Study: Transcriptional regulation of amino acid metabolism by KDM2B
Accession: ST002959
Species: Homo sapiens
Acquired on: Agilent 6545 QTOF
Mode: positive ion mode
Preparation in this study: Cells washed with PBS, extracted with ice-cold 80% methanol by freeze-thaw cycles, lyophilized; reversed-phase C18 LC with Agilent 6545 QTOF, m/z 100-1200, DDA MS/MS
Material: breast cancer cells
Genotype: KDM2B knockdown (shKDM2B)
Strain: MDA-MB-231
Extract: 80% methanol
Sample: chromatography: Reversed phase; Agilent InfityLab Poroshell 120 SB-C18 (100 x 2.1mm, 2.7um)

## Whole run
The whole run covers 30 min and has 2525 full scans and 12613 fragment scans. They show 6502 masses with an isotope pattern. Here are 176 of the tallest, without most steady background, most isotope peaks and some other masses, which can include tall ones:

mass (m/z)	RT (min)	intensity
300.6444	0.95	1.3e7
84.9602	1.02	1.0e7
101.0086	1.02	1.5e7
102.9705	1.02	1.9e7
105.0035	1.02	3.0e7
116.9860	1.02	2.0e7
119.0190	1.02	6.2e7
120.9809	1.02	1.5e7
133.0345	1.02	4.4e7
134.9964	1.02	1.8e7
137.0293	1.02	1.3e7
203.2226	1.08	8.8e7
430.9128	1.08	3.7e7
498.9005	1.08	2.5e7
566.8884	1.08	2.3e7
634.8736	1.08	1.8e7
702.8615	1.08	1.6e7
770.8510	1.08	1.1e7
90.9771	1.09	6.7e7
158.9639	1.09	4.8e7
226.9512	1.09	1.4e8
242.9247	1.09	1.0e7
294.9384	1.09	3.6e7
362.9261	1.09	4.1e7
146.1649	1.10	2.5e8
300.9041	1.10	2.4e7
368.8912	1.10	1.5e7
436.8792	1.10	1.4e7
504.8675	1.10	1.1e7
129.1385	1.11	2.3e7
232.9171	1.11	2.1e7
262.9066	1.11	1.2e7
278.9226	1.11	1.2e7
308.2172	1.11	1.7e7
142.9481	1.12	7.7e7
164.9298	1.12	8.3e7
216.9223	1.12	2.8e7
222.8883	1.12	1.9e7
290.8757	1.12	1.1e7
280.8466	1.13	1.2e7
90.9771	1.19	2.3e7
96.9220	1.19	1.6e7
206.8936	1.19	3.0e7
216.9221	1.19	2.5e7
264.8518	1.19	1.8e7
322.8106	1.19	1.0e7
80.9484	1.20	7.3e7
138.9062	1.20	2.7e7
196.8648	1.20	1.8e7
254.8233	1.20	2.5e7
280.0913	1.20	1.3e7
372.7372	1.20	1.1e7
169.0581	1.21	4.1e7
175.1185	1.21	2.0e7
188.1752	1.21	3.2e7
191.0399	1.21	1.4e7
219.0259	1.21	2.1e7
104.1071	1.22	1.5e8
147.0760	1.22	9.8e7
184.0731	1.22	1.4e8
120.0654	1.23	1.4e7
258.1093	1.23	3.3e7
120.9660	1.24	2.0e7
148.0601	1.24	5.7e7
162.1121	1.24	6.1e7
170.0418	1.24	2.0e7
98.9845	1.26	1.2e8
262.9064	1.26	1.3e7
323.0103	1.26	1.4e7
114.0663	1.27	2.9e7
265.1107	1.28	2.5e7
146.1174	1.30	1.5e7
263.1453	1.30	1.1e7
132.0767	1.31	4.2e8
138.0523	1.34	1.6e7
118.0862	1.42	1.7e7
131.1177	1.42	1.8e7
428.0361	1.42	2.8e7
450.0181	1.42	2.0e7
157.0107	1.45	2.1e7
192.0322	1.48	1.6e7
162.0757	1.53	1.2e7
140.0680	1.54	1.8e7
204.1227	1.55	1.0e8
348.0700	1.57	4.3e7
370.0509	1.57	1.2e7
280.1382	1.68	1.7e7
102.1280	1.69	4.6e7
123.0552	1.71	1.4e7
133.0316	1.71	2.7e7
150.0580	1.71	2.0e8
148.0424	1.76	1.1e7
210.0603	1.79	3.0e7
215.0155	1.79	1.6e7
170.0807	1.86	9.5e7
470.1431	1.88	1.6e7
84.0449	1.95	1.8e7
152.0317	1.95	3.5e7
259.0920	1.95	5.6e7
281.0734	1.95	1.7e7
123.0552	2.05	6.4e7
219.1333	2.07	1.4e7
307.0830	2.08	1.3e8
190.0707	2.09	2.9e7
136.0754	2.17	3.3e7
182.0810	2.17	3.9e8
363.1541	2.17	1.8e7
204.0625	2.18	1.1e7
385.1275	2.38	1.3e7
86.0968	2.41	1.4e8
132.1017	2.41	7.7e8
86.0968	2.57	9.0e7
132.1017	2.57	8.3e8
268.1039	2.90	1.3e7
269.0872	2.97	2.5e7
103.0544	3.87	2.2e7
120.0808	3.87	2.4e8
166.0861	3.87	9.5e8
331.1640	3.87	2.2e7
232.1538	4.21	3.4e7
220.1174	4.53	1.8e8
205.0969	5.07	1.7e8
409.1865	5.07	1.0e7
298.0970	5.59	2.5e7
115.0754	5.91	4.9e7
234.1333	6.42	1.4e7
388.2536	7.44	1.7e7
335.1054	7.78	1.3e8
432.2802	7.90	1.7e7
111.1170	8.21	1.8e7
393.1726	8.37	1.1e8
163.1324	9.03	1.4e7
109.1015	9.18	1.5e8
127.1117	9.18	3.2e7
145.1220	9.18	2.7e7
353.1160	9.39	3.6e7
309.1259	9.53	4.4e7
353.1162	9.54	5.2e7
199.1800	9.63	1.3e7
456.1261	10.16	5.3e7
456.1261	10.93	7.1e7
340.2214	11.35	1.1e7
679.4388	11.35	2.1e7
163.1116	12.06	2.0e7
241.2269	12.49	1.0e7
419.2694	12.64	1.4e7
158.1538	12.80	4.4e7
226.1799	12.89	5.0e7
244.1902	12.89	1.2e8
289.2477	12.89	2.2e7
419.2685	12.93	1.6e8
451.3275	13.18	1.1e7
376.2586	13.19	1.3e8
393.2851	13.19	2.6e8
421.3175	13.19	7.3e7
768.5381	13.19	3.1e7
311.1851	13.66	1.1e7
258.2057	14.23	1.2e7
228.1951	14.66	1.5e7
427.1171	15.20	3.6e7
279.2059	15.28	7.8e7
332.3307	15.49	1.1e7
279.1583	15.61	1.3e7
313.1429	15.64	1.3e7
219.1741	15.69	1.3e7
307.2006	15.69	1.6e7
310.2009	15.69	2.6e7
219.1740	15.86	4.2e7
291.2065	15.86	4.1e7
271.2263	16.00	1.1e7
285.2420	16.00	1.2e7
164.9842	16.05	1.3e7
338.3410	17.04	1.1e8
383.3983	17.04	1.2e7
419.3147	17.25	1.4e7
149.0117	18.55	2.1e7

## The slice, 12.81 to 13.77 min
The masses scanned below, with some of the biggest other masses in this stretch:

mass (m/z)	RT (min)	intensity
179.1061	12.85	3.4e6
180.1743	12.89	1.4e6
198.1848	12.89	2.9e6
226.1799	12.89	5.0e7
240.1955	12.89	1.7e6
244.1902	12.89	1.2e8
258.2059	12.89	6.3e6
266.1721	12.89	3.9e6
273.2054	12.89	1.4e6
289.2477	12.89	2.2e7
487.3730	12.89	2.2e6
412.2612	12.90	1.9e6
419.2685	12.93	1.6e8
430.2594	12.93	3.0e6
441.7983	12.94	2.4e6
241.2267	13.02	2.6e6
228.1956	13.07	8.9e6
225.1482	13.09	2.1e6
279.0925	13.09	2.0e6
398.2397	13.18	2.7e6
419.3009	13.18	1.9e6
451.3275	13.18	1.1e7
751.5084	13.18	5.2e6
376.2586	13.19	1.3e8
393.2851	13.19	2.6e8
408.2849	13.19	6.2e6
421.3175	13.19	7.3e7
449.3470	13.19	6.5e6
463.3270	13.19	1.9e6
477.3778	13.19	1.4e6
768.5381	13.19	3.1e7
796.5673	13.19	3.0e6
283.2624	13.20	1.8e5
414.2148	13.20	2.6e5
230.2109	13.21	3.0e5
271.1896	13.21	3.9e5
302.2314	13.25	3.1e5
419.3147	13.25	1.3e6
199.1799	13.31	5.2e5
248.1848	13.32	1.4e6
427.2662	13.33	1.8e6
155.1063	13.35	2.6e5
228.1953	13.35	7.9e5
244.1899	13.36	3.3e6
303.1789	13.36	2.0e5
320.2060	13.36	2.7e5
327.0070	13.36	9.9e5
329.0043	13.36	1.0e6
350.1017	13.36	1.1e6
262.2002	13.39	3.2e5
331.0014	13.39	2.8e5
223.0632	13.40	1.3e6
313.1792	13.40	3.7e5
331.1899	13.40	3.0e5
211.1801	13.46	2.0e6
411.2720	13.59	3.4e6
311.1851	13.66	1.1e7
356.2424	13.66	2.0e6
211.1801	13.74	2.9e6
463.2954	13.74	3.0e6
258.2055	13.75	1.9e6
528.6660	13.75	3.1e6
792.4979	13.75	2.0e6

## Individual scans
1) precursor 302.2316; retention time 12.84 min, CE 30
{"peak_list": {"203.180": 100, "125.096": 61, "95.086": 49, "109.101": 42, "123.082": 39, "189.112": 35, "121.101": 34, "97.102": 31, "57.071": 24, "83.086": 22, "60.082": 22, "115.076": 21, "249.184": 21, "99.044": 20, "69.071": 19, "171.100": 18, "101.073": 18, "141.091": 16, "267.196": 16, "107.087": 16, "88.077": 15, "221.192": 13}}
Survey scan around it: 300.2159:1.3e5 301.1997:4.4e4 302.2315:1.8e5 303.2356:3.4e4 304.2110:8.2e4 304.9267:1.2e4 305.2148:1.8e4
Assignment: Composition C16H32NO4+; not identified further.
Assigned peaks: 57.071 = C4H9+; 69.071 = C5H9+; 83.086 = C6H11+; 95.086 = C7H11+; 97.102 = C7H13+; 99.044 = C5H7O2+; 107.087 = C8H11+; 109.101 = C8H13+; 115.076 = C6H11O2+; 121.101 = C9H13+; 123.082 = C8H11O+; 125.096 = C8H13O+; 141.091 = C8H13O2+; 189.112 = C9H17O4+; 203.180 = C15H23+; 267.196 = C16H27O3+

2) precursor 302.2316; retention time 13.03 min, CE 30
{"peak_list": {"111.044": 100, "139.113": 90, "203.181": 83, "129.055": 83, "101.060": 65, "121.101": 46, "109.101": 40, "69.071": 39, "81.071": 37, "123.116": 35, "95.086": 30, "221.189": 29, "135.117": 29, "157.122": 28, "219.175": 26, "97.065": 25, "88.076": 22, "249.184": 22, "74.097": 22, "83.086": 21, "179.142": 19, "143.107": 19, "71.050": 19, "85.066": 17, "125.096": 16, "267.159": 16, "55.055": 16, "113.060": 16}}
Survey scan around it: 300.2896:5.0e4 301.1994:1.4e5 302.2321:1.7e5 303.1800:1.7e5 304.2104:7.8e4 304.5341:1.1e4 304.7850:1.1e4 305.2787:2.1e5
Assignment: Composition C16H32NO4+; not identified further.
Assigned peaks: 55.055 = C4H7+; 69.071 = C5H9+; 71.050 = C4H7O+; 74.097 = C4H12N+; 81.071 = C6H9+; 83.086 = C6H11+; 85.066 = C5H9O+; 88.076 = C4H10NO+; 95.086 = C7H11+; 97.065 = C6H9O+; 101.060 = C5H9O2+; 109.101 = C8H13+; 111.044 = C6H7O2+; 113.060 = C6H9O2+; 121.101 = C9H13+; 123.116 = C9H15+; 125.096 = C8H13O+; 129.055 = C6H9O3+; 135.117 = C10H15+; 139.113 = C9H15O+; 143.107 = C8H15O2+; 157.122 = C9H17O2+; 203.181 = C15H23+; 219.175 = C15H23O+

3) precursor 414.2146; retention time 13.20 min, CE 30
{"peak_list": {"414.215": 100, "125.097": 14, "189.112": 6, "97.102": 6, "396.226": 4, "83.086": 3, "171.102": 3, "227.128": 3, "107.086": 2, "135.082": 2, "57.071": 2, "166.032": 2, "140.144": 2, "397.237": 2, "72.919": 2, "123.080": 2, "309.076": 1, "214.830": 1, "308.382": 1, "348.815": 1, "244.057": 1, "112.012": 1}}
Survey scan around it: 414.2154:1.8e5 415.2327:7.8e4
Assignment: Likely CC(C)(C)C(=O)Nc1cc(NC(=O)C(C)(C)C)cc(NC(=O)C(C)(C)C)c1 (C21H33N3O3, [M+K]+). Another ion of the same compound would help confirm this.
Assigned peaks: 83.086 = C6H11+; 97.102 = C7H13+; 107.086 = C8H11+; 123.080 = C8H11O+; 125.097 = C8H13O+; 135.082 = C9H11O+; 140.144 = C9H18N+; 171.102 = C9H15O3+; 227.128 = C10H17N3O3+•; 414.215 = C21H33KN3O3+ precursor

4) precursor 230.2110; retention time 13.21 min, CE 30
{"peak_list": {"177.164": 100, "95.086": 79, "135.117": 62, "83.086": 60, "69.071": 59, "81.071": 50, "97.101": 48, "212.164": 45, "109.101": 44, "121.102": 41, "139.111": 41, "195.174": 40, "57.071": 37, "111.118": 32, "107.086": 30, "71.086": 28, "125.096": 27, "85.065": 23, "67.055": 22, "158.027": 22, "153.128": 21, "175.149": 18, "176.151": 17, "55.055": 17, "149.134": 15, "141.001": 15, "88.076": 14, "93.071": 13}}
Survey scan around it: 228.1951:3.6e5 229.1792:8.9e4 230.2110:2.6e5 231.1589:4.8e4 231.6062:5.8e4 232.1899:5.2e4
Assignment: Likely formula C13H27NO2 ([M+H]+, ion C13H28NO2+). Likely class: Fatty Acyls.
Possible structures for C13H27NO2 [M+H]+ (probability): NC(=O)CCCCCCCCCCCCO (in silico), p=0.07; 13-amino-tridecanoic acid, NCCCCCCCCCCCCC(=O)O, p=0.05; 12-aminotridecanoic acid, CC(N)CCCCCCCCCCC(=O)O, p=0.05; none of these, p=0.83
Assigned peaks: 55.055 = C4H7+; 57.071 = C4H9+; 67.055 = C5H7+; 69.071 = C5H9+; 71.086 = C5H11+; 81.071 = C6H9+; 83.086 = C6H11+; 85.065 = C5H9O+; 88.076 = C4H10NO+; 93.071 = C7H9+; 95.086 = C7H11+; 97.101 = C7H13+; 107.086 = C8H11+; 109.101 = C8H13+; 111.118 = C8H15+; 121.102 = C9H13+; 125.096 = C8H13O+; 135.117 = C10H15+; 149.134 = C11H17+; 153.128 = C10H17O+; 177.164 = C13H21+

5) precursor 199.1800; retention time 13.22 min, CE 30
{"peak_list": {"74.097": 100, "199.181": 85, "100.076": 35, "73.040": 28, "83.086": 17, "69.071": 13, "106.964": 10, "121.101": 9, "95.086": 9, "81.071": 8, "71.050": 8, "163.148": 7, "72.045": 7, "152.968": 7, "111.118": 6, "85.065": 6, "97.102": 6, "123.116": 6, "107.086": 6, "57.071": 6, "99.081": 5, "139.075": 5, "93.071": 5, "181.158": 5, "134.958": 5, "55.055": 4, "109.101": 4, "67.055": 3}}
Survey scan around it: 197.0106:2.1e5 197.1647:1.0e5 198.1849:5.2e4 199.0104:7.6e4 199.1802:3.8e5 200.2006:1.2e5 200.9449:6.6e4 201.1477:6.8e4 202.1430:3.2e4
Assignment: Likely formula C11H22N2O ([M+H]+, ion C11H23N2O+).
Possible structures for C11H22N2O [M+H]+ (probability): 3-cyclohexyl-1,1-diethylurea, CCN(CC)C(=O)NC1CCCCC1, p=0.10; none of these, p=0.90
Assigned peaks: 55.055 = C4H7+; 57.071 = C4H9+; 69.071 = C5H9+; 71.050 = C4H7O+; 72.045 = C3H6NO+; 73.040 = C2H5N2O+; 74.097 = C4H12N+; 81.071 = C6H9+; 83.086 = C6H11+; 85.065 = C5H9O+; 93.071 = C7H9+; 95.086 = C7H11+; 97.102 = C7H13+; 99.081 = C6H11O+; 100.076 = C5H10NO+; 107.086 = C8H11+; 111.118 = C8H15+; 123.116 = C9H15+; 199.181 = C11H23N2O+ precursor

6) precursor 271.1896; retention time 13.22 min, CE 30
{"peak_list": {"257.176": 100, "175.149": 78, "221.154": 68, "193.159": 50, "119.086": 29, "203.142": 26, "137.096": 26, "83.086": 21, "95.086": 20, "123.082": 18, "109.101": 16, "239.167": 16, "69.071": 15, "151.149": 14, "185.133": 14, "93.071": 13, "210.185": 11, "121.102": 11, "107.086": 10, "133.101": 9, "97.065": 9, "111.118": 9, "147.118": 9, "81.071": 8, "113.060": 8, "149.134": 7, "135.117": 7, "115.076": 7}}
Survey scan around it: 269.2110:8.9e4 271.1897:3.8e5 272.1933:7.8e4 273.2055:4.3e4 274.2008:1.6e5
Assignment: A weak lead: FA 14:2;O2 methyl ester, C15H26O4, [M+H]+.
Assigned peaks: 69.071 = C5H9+; 81.071 = C6H9+; 83.086 = C6H11+; 93.071 = C7H9+; 95.086 = C7H11+; 97.065 = C6H9O+; 107.086 = C8H11+; 109.101 = C8H13+; 111.118 = C8H15+; 113.060 = C6H9O2+; 115.076 = C6H11O2+; 119.086 = C9H11+; 121.102 = C9H13+; 123.082 = C8H11O+; 133.101 = C10H13+; 135.117 = C10H15+; 137.096 = C9H13O+; 147.118 = C11H15+; 149.134 = C11H17+; 151.149 = C11H19+; 175.149 = C13H19+; 185.133 = C14H17+; 193.159 = C13H21O+; 221.154 = C14H21O2+; 257.176 = C14H25O4+

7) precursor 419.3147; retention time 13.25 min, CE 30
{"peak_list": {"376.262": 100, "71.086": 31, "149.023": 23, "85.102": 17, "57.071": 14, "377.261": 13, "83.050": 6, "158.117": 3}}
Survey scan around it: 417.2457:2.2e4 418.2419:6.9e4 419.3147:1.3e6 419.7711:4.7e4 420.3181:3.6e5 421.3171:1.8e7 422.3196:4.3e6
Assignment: Likely formula C26H42O4 ([M+H]+, ion C26H43O4+). Likely class: Benzene and substituted derivatives.
Possible structures for C26H42O4 [M+H]+ (probability): Diisononyl phthalate, CC(C)CCCCCCOC(=O)c1ccccc1C(=O)OCCCCCCC(C)C, p=0.25; Maxacalcitol, C=C1C(=CC=C2CCCC3(C)C2CCC3C(C)OCCC(C)(C)O)CC(O)CC1O, p=0.11; Bis(3,5,5-trimethylhexyl) phthalate, CC(CCOC(=O)c1ccccc1C(=O)OCCC(C)CC(C)(C)C)CC(C)(C)C, p=0.04; bis(2-ethylheptyl) benzene-1,2-dicarboxylate, CCCCCC(CC)COC(=O)c1ccccc1C(=O)OCC(CC)CCCCC, p=0.03; Dinonyl phthalate, CCCCCCCCCOC(=O)c1ccccc1C(=O)OCCCCCCCCC, p=0.03; none of these, p=0.54
Assigned peaks: 57.071 = C4H9+; 71.086 = C5H11+; 83.050 = C5H7O+; 85.102 = C6H13+; 376.262 = C23H36O4+•

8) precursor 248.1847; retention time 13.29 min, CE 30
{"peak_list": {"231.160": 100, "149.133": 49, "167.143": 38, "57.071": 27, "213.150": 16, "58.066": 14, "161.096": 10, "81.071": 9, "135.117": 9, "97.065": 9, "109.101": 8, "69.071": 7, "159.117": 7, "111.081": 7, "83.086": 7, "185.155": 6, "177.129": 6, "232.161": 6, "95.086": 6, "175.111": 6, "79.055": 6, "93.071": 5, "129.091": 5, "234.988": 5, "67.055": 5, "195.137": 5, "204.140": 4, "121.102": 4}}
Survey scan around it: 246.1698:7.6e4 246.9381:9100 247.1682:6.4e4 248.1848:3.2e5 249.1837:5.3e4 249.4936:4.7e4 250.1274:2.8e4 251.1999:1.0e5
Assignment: Composition C12H26NO4+; not identified further. Likely class: Fatty Acyls.
Assigned peaks: 57.071 = C4H9+; 67.055 = C5H7+; 69.071 = C5H9+; 79.055 = C6H7+; 81.071 = C6H9+; 83.086 = C6H11+; 93.071 = C7H9+; 95.086 = C7H11+; 97.065 = C6H9O+; 109.101 = C8H13+; 111.081 = C7H11O+; 121.102 = C9H13+; 129.091 = C7H13O2+; 135.117 = C10H15+; 149.133 = C11H17+; 159.117 = C12H15+; 167.143 = C11H19O+; 177.129 = C12H17O+; 185.155 = C11H21O2+; 213.150 = C12H21O3+; 231.160 = C12H23O4+

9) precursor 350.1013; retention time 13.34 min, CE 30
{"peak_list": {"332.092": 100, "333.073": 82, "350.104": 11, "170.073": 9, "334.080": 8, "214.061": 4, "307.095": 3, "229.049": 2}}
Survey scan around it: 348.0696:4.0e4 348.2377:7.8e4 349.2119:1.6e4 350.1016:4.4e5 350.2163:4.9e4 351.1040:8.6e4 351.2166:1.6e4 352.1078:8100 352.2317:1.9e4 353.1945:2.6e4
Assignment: Composition C20H16NO5+; not identified further.

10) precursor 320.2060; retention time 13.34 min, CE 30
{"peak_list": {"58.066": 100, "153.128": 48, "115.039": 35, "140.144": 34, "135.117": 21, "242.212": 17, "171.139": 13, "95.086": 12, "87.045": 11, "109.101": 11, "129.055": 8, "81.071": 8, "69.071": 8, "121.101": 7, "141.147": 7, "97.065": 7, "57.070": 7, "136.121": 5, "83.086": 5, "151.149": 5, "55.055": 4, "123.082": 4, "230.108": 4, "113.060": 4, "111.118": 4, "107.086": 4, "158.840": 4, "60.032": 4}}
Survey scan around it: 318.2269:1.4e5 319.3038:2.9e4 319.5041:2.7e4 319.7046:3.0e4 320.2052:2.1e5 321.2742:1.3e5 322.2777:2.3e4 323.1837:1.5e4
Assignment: Composition C15H30NO6+; not identified further.
Assigned peaks: 55.055 = C4H7+; 57.070 = C4H9+; 69.071 = C5H9+; 81.071 = C6H9+; 83.086 = C6H11+; 87.045 = C4H7O2+; 95.086 = C7H11+; 97.065 = C6H9O+; 109.101 = C8H13+; 111.118 = C8H15+; 113.060 = C6H9O2+; 115.039 = C5H7O3+; 121.101 = C9H13+; 123.082 = C8H11O+; 129.055 = C6H9O3+; 135.117 = C10H15+; 151.149 = C11H19+; 153.128 = C10H17O+; 171.139 = C10H19O2+; 242.212 = C14H28NO2+

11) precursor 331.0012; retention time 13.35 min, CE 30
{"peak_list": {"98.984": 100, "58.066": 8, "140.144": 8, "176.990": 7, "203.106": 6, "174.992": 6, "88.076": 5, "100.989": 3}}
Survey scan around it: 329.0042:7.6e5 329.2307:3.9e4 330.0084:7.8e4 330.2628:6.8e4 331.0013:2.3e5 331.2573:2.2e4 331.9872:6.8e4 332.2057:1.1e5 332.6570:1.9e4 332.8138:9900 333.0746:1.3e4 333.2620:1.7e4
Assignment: Small ions: 88.076 C4H10NO+. No formula scored well. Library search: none.

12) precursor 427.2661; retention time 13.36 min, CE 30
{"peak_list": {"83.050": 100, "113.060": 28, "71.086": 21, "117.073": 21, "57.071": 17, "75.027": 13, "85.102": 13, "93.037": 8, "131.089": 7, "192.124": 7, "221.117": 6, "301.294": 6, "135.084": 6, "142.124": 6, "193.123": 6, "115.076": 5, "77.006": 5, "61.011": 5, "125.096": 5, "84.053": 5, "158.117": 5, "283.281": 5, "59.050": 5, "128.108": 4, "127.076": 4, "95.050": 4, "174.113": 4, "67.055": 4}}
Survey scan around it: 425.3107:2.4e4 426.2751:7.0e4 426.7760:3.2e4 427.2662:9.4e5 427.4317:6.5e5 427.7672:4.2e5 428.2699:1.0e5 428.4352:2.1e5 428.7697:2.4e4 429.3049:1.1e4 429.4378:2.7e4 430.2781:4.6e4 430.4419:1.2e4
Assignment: Likely multiply charged ion. Another ion of the same compound would help confirm this. The spectrum may be mixed.

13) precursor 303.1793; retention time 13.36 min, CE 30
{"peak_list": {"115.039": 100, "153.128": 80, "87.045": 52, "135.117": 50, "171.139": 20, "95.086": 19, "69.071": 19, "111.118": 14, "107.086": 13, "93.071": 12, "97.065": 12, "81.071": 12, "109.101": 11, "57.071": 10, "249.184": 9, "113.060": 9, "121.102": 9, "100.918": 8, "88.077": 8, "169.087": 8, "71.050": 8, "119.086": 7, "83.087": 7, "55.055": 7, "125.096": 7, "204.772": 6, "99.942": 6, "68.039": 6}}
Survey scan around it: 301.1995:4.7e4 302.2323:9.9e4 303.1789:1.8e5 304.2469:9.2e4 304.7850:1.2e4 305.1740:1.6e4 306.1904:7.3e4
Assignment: Likely formula C15H26O6 ([M+H]+, ion C15H27O6+).
Assigned peaks: 55.055 = C4H7+; 57.071 = C4H9+; 69.071 = C5H9+; 71.050 = C4H7O+; 81.071 = C6H9+; 87.045 = C4H7O2+; 93.071 = C7H9+; 95.086 = C7H11+; 97.065 = C6H9O+; 107.086 = C8H11+; 109.101 = C8H13+; 111.118 = C8H15+; 113.060 = C6H9O2+; 115.039 = C5H7O3+; 119.086 = C9H11+; 121.102 = C9H13+; 125.096 = C8H13O+; 135.117 = C10H15+; 153.128 = C10H17O+; 169.087 = C9H13O3+; 171.139 = C10H19O2+

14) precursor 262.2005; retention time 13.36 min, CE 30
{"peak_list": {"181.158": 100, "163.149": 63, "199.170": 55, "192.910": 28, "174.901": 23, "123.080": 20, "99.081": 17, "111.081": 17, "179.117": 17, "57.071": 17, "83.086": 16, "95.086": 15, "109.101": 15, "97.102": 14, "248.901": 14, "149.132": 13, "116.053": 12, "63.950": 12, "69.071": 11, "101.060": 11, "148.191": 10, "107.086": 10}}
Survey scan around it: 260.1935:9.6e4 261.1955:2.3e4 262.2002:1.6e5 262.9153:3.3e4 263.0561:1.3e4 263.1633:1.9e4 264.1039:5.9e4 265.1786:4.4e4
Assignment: Likely formula C13H24O4 ([M+NH4]+, ion C13H28NO4+).
Assigned peaks: 57.071 = C4H9+; 69.071 = C5H9+; 83.086 = C6H11+; 95.086 = C7H11+; 97.102 = C7H13+; 99.081 = C6H11O+; 101.060 = C5H9O2+; 107.086 = C8H11+; 109.101 = C8H13+; 111.081 = C7H11O+; 123.080 = C8H11O+; 163.149 = C12H19+; 199.170 = C12H23O2+

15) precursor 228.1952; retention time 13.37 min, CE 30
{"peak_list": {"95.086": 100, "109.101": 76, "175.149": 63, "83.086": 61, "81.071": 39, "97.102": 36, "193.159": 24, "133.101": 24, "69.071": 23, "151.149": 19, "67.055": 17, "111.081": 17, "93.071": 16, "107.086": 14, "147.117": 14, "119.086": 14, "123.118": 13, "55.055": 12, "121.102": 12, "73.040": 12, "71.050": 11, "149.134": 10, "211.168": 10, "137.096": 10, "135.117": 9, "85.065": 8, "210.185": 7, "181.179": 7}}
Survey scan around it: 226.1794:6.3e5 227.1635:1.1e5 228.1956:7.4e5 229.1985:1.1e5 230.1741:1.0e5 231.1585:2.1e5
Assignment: Composition C13H26NO2+; not identified further. Likely class: Fatty Acyls.
Assigned peaks: 55.055 = C4H7+; 67.055 = C5H7+; 69.071 = C5H9+; 71.050 = C4H7O+; 81.071 = C6H9+; 83.086 = C6H11+; 85.065 = C5H9O+; 93.071 = C7H9+; 95.086 = C7H11+; 97.102 = C7H13+; 107.086 = C8H11+; 109.101 = C8H13+; 111.081 = C7H11O+; 119.086 = C9H11+; 121.102 = C9H13+; 123.118 = C9H15+; 133.101 = C10H13+; 135.117 = C10H15+; 147.117 = C11H15+; 149.134 = C11H17+; 151.149 = C11H19+; 175.149 = C13H19+; 193.159 = C13H21O+; 210.185 = C13H24NO+

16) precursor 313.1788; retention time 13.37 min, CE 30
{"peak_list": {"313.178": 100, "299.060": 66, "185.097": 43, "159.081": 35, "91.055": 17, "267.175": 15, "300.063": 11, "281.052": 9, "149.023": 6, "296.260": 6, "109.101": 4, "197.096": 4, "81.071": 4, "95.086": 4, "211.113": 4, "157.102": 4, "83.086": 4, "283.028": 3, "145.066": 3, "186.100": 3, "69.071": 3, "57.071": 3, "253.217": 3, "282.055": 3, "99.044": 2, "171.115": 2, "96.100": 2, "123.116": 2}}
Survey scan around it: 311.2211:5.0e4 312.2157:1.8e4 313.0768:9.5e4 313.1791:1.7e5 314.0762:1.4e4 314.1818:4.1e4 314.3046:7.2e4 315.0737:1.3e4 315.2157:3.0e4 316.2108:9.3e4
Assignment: Precursor loses CH2O2 to 267.175. Small ions: 157.102 C12H13+, 109.101 C8H13+, 95.086 C7H11+, 91.055 C7H7+, 83.086 C6H11+, 81.071 C6H9+. Possible markers: 91.055 (benzyl or tropylium). No formula scored well. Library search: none.

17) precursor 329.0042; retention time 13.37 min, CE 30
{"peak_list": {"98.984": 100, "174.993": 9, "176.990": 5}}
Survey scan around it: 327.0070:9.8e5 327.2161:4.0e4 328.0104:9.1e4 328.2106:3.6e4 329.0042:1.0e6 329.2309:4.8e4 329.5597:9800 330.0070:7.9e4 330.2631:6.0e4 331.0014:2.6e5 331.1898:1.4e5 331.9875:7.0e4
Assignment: Ion formula probably C9H19Cl3O4P+. What was isolated is the M+2 isotope of that ion.

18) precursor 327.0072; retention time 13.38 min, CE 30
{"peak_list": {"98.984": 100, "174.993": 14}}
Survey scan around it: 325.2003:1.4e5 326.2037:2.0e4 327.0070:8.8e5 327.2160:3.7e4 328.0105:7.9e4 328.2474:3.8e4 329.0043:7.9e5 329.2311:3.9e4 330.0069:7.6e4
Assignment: Composition C9H19Cl3O4P+; not identified further. Likely class: Organic phosphoric acids and derivatives.
Possible structures for C9H18Cl3O4P [M+H]+ (probability): Tris(1-chloro-2-propyl)phosphate, CC(CCl)OP(=O)(OC(C)CCl)OC(C)CCl, p=0.28; bis(1-chloropropan-2-yl) 2-chloropropyl phosphate, CC(Cl)COP(=O)(OC(C)CCl)OC(C)CCl, p=0.05; Tris(2-chloropropyl) phosphate, CC(Cl)COP(=O)(OCC(C)Cl)OCC(C)Cl, p=0.04; none of these, p=0.63

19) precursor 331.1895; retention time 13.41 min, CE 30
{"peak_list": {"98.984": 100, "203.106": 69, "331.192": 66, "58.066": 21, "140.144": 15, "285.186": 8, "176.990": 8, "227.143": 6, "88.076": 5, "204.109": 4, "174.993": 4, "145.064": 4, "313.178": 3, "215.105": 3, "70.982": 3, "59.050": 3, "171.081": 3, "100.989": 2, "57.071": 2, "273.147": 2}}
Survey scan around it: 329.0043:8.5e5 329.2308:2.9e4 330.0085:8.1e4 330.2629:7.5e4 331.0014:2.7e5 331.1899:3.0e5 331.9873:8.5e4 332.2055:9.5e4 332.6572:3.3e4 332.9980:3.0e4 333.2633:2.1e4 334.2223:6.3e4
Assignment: Composition C20H27O4+; not identified further. Much of the strong signal is not assigned to this ion. The spectrum may be mixed.

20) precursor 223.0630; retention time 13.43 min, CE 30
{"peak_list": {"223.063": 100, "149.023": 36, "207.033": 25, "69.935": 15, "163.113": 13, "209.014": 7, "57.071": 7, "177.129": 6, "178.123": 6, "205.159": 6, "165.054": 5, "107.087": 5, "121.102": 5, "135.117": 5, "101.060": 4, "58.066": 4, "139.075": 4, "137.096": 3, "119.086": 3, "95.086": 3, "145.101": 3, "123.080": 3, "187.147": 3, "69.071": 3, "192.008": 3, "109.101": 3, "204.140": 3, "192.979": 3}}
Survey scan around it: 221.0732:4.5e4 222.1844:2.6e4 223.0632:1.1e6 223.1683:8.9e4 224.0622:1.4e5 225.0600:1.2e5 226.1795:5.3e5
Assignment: Reads as calcium adduct ion (CaC5H16N4OCl+).

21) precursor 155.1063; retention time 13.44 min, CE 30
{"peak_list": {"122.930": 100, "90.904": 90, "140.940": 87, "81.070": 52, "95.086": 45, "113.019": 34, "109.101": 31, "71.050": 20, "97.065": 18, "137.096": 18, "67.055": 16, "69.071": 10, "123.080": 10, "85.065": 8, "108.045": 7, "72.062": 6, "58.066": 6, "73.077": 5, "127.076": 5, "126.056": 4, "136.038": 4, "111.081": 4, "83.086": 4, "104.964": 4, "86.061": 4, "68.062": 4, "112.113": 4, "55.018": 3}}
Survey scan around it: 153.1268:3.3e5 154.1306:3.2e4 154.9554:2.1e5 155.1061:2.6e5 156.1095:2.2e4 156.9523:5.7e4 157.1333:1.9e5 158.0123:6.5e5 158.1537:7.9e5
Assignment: Likely formula C9H14O2 ([M+H]+, ion C9H15O2+). Much of the strong signal is not assigned to this ion.

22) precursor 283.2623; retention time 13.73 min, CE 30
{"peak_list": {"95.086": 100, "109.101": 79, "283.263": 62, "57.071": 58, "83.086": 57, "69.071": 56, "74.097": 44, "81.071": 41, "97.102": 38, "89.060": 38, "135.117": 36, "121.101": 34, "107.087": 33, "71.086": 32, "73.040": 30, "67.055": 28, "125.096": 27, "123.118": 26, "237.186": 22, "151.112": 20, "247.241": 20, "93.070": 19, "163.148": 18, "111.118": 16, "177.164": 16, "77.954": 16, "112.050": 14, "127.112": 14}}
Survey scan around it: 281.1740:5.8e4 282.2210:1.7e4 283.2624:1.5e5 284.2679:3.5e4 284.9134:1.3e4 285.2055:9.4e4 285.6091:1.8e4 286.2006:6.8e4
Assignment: Likely formula C18H34O2 ([M+H]+, ion C18H35O2+).
Assigned peaks: 57.071 = C4H9+; 67.055 = C5H7+; 69.071 = C5H9+; 71.086 = C5H11+; 81.071 = C6H9+; 83.086 = C6H11+; 93.070 = C7H9+; 95.086 = C7H11+; 97.102 = C7H13+; 107.087 = C8H11+; 109.101 = C8H13+; 111.118 = C8H15+; 121.101 = C9H13+; 123.118 = C9H15+; 125.096 = C8H13O+; 127.112 = C8H15O+; 135.117 = C10H15+; 151.112 = C10H15O+; 283.263 = C18H35O2+ precursor

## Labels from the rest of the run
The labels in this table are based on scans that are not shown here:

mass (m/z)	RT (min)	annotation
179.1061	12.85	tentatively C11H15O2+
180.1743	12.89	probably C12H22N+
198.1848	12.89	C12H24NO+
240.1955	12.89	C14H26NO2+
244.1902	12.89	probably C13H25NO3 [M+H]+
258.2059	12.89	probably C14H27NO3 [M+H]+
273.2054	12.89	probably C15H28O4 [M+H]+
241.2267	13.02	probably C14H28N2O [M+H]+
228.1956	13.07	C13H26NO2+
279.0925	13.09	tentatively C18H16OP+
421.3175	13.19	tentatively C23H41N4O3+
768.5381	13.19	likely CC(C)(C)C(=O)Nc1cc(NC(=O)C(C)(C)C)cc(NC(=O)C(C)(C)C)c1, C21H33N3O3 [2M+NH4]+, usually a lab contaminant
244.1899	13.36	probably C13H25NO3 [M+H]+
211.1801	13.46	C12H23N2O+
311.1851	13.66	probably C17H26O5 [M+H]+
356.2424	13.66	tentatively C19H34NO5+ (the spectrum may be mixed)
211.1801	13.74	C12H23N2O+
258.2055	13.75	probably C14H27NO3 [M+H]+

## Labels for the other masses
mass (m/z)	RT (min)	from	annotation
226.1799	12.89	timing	probably [M+H-H2O]+ of the molecule that gives 244.1902 (C13H25NO3)
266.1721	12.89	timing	probably [M+Na]+ of the molecule that gives 244.1902 (C13H25NO3)
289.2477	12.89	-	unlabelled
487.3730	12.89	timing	probably [2M+H]+ of the molecule that gives 244.1902 (C13H25NO3)
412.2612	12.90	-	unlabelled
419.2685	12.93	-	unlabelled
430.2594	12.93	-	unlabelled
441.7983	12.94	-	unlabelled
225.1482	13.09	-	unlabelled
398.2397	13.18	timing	probably [M+Na]+ of the molecule that gives 414.2148 (C21H33N3O3), usually a lab contaminant
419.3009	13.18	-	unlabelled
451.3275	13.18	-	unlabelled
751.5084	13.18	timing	probably [2M+H]+ of the molecule that gives 414.2148 (C21H33N3O3), usually a lab contaminant
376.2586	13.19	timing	probably [M+H]+ of the molecule that gives 414.2148 (C21H33N3O3), usually a lab contaminant
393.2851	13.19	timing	probably [M+NH4]+ of the molecule that gives 414.2148 (C21H33N3O3), usually a lab contaminant
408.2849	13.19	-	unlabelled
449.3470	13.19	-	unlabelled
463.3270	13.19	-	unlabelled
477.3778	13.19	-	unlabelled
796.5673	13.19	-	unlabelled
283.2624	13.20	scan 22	probably C18H34O2 [M+H]+
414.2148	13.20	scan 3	likely CC(C)(C)C(=O)Nc1cc(NC(=O)C(C)(C)C)cc(NC(=O)C(C)(C)C)c1, C21H33N3O3 [M+K]+, usually a lab contaminant
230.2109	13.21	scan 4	probably C13H27NO2 [M+H]+
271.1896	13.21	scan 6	tentatively FA 14:2;O2 methyl ester, C15H26O4 [M+H]+
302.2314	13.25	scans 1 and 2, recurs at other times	C16H32NO4+ (perhaps background, or a peak's tail)
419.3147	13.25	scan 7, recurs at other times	probably C26H42O4 [M+H]+ (perhaps background, or a peak's tail)
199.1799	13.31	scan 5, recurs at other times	probably C11H22N2O [M+H]+ (perhaps background, or a peak's tail)
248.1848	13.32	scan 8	C12H26NO4+
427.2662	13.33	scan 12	probably a multiply charged ion
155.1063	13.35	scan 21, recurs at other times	probably C9H14O2 [M+H]+ (the spectrum may be mixed) (perhaps background, or a peak's tail)
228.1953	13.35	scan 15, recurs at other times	C13H26NO2+ (perhaps background, or a peak's tail)
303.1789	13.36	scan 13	probably C15H26O6 [M+H]+
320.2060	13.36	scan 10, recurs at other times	C15H30NO6+ (perhaps background, or a peak's tail)
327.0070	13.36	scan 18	C9H19Cl3O4P+
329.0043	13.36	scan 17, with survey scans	probably an isotope peak of 327.0070
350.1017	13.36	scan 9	probably C20H16NO5+
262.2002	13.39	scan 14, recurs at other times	probably C13H24O4 [M+NH4]+ (perhaps background, or a peak's tail)
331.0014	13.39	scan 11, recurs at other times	unlabelled (perhaps background, or a peak's tail)
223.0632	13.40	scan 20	probably a calcium adduct ion
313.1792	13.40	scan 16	unlabelled
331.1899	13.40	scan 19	probably C20H27O4+ (the spectrum may be mixed)
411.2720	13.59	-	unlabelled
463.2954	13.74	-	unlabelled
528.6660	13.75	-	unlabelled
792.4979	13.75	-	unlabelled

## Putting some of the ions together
- At 12.89 min, 4 masses probably come from one molecule, C13H25NO3: 244.1902 [M+H]+, 266.1721 [M+Na]+, 226.1799 [M+H-H2O]+ and 487.3730 [2M+H]+.
- At 13.20 min, 5 masses probably come from one molecule, likely CC(C)(C)C(=O)Nc1cc(NC(=O)C(C)(C)C)cc(NC(=O)C(C)(C)C)c1 (C21H33N3O3), usually a lab contaminant: 414.2148 [M+K]+, 376.2586 [M+H]+, 398.2397 [M+Na]+, 393.2851 [M+NH4]+ and 751.5084 [2M+H]+.